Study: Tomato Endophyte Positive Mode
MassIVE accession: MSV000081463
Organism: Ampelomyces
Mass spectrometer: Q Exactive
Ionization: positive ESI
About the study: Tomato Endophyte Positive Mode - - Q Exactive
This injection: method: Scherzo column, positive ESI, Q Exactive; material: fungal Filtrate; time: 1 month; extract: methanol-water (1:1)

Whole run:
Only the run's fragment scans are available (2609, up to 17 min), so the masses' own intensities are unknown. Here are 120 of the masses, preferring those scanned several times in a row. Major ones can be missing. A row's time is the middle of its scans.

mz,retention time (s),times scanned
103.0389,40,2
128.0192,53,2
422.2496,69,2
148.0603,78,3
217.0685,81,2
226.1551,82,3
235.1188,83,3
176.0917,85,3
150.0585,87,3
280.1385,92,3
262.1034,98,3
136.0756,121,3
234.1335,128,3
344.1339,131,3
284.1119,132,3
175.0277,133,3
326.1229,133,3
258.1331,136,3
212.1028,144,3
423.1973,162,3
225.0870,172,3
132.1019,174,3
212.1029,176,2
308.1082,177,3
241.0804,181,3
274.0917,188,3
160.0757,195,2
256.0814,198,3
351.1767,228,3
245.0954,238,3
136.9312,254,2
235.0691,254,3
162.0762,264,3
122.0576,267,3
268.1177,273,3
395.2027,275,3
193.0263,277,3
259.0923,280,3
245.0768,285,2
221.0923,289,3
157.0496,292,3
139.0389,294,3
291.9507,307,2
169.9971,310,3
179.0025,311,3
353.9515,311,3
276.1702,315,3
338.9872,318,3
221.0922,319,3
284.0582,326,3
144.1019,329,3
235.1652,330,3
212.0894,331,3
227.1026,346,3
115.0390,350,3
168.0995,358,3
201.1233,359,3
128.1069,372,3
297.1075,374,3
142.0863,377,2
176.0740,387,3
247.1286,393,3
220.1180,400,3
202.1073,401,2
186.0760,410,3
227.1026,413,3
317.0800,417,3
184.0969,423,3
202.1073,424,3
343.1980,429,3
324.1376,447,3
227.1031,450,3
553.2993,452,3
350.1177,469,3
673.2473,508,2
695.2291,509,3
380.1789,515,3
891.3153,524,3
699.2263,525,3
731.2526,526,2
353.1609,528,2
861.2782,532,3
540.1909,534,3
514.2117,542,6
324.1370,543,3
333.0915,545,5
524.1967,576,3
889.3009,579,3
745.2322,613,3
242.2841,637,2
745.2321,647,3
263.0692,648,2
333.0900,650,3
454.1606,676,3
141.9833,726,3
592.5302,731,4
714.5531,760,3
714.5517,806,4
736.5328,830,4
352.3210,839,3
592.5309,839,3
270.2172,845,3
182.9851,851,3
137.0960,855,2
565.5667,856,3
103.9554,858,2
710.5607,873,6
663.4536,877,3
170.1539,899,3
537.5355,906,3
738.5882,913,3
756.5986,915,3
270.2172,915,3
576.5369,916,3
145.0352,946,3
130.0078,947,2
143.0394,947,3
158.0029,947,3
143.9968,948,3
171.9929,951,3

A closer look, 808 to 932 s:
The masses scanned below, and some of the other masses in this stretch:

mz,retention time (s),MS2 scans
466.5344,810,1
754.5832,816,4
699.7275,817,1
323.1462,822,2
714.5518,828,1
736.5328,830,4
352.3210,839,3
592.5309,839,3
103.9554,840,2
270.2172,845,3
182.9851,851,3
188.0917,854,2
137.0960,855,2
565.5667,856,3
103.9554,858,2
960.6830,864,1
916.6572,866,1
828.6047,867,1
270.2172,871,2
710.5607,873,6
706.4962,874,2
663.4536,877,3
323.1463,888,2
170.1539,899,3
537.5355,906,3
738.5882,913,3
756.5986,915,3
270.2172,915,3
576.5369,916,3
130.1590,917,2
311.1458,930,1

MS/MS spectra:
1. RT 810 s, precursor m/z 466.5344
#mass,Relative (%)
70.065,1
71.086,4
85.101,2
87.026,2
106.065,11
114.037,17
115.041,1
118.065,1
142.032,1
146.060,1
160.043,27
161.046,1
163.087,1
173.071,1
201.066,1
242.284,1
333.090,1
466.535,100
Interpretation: Ion formula probably C32H68N+. A better scan would help confirm this.

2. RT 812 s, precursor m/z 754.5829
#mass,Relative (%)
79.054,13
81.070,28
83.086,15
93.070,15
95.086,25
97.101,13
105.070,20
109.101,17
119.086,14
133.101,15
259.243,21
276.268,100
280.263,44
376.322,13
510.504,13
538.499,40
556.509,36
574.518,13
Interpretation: Ion C43H80NO9+, likely [M+H]+ of C43H79NO9; structure open.
Assigned peaks:
  79.054 = C6H7+
  81.070 = C6H9+
  83.086 = C6H11+
  93.070 = C7H9+
  95.086 = C7H11+
  97.101 = C7H13+
  105.070 = C8H9+
  109.101 = C8H13+
  119.086 = C9H11+
  133.101 = C10H13+
  259.243 = C19H31+
  276.268 = C19H34N+
  280.263 = C18H34NO+
  376.322 = C24H42NO2+
  510.504 = C36H64N+
  556.509 = C37H66NO2+
  574.518 = C37H68NO3+

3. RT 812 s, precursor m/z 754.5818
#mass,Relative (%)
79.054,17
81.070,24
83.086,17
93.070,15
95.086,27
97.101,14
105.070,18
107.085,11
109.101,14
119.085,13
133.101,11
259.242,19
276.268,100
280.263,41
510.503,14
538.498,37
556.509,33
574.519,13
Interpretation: Ion C43H80NO9+, likely [M+H]+ of C43H79NO9; structure open.
Assigned peaks:
  79.054 = C6H7+
  81.070 = C6H9+
  83.086 = C6H11+
  93.070 = C7H9+
  95.086 = C7H11+
  97.101 = C7H13+
  105.070 = C8H9+
  107.085 = C8H11+
  109.101 = C8H13+
  119.085 = C9H11+
  133.101 = C10H13+
  259.242 = C19H31+
  276.268 = C19H34N+
  280.263 = C18H34NO+
  510.503 = C36H64N+
  556.509 = C37H66NO2+
  574.519 = C37H68NO3+

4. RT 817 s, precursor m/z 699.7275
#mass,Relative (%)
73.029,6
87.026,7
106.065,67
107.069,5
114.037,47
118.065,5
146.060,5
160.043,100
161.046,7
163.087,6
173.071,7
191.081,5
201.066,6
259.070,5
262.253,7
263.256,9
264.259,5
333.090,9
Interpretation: By mass alone: 118.065 C8H8N+, 106.065 C7H8N+, 73.029 C3H5O2+.

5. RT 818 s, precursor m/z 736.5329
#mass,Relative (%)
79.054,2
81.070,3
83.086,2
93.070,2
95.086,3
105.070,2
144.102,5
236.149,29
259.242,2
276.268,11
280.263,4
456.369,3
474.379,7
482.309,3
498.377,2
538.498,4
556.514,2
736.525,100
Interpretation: Ranked ion formulas (unconfirmed): C40H75NNaO9+ 0.12. By mass alone: 144.102 C7H14NO2+, 105.070 C8H9+, 95.086 C7H11+, 93.070 C7H9+, 83.086 C6H11+, 81.070 C6H9+, 79.054 C6H7+.

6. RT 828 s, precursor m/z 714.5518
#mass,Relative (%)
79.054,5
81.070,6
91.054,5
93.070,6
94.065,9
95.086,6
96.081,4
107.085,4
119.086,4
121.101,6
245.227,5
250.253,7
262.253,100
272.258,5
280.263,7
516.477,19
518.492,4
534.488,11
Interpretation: A weak lead: HexCer 34:2;O3, C40H75NO9, [M+H]+.
Assigned peaks:
  79.054 = C6H7+
  81.070 = C6H9+
  91.054 = C7H7+
  93.070 = C7H9+
  94.065 = C6H8N+
  95.086 = C7H11+
  107.085 = C8H11+
  119.086 = C9H11+
  121.101 = C9H13+
  245.227 = C18H29+
  250.253 = C17H32N+
  262.253 = C18H32N+
  272.258 = C16H34NO2+
  280.263 = C18H34NO+
  516.477 = C34H62NO2+
  534.488 = C34H64NO3+

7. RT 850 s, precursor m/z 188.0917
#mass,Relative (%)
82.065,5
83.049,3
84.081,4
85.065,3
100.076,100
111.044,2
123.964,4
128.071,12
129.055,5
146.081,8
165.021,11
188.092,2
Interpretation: Ion C8H14NO4+, likely [M+H]+ of C8H13NO4; structure open. Likely class: Carboxylic acids and derivatives.
Ranked candidates for C8H13NO4 [M+H]+:
  0.14 6-acetamido-2-oxohexanoic acid, CC(=O)NCCCCC(=O)C(=O)O
  0.05 2-acetamido-6-oxohexanoic acid, CC(=O)NC(CCCC=O)C(=O)O
  0.81 something else
Assigned peaks:
  82.065 = C5H8N+
  100.076 = C5H10NO+ (loss of C3H4O3)
  128.071 = C6H10NO2+ (loss of C2H4O2)
  129.055 = C6H9O3+ (loss of C2H5NO)
  146.081 = C6H12NO3+ (loss of C2H2O)
  188.092 = C8H14NO4+ (precursor)

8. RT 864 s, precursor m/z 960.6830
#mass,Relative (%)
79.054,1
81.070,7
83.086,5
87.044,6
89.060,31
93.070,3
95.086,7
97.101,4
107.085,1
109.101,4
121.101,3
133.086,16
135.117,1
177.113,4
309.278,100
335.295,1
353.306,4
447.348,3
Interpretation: By mass alone: 133.086 C6H13O3+, 95.086 C7H11+, 89.060 C4H9O2+, 87.044 C4H7O2+, 81.070 C6H9+. Often a marker: 133.086 (polyethylene glycol unit), 89.060 (polyethylene glycol unit); isomers are possible.

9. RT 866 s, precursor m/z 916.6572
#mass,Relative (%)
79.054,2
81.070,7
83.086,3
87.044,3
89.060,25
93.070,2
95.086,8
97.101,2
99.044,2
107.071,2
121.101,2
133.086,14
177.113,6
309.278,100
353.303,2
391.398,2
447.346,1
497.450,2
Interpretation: [M+NH4]+ of C46H90O16; probably CCCCCCCCC=CCCCCCCCC(=O)OCCOCCOCCOCCOCCOCCOCCOCCOCCOCCOCCOCCOCCOCCO or a near isomer.
Assigned peaks:
  81.070 = C6H9+
  89.060 = C4H9O2+
  95.086 = C7H11+
  133.086 = C6H13O3+
  177.113 = C8H17O4+
  309.278 = C20H37O2+

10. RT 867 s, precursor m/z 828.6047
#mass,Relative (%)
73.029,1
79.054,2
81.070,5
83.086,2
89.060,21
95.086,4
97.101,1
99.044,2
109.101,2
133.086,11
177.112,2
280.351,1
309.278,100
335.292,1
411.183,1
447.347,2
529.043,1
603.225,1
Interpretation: Tentatively CCCCCCCCC=CCCCCCCCC(=O)OCCOCCOCCOCCOCCOCCOCCOCCOCCOCCOCCOCCO or a related isomer (C42H82O14, [M+NH4]+).
Assigned peaks:
  81.070 = C6H9+
  89.060 = C4H9O2+
  95.086 = C7H11+
  133.086 = C6H13O3+
  309.278 = C20H37O2+

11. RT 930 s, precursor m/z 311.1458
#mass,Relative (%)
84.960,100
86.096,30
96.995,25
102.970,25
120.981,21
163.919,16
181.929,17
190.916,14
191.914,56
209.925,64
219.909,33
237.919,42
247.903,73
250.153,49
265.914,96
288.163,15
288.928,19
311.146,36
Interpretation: By mass alone: 86.096 C5H12N+. Often a marker: 86.096 (leucine or isoleucine immonium); isomers are possible.

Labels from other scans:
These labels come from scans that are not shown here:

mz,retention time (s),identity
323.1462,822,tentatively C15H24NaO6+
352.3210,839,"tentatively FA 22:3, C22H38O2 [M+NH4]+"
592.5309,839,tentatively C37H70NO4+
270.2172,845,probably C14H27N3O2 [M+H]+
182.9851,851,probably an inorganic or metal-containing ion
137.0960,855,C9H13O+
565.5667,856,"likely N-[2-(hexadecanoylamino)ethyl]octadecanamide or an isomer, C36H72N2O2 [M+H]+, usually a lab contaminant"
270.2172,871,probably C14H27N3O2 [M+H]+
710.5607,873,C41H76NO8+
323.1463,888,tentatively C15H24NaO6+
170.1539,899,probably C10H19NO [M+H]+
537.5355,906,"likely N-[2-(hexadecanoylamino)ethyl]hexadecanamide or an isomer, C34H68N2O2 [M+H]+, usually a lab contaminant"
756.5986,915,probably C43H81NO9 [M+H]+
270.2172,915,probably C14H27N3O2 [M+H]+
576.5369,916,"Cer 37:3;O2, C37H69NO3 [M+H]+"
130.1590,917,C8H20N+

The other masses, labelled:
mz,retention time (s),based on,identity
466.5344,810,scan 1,tentatively C32H68N+
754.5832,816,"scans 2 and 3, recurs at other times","probably C43H79NO9 [M+H]+ (perhaps background, or a peak's tail)"
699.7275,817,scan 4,not assigned
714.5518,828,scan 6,"tentatively HexCer 34:2;O3, C40H75NO9 [M+H]+"
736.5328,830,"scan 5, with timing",probably [M+Na]+ of the molecule that gives 714.5518 (tentatively HexCer 34:2;O3)
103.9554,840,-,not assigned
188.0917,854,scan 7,probably C8H13NO4 [M+H]+
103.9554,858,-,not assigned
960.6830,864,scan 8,not assigned
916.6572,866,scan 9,"likely CCCCCCCCC=CCCCCCCCC(=O)OCCOCCOCCOCCOCCOCCOCCOCCOCCOCCOCCOCCOCCOCCO or an isomer, C46H90O16 [M+NH4]+, usually a lab contaminant"
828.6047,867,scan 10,"tentatively CCCCCCCCC=CCCCCCCCC(=O)OCCOCCOCCOCCOCCOCCOCCOCCOCCOCCOCCOCCO or an isomer, C42H82O14 [M+NH4]+, usually a lab contaminant"
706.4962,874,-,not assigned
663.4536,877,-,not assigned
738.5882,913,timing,probably [M+H-H2O]+ of the molecule that gives 756.5986 (C43H81NO9)
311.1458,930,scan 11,not assigned

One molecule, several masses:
- At 828 s, 2 masses probably come from one molecule, tentatively HexCer 34:2;O3 (C40H75NO9): 714.5518 [M+H]+ and 736.5328 [M+Na]+.
- At 915 s, 2 masses probably come from one molecule, C43H81NO9: 756.5986 [M+H]+ and 738.5882 [M+H-H2O]+.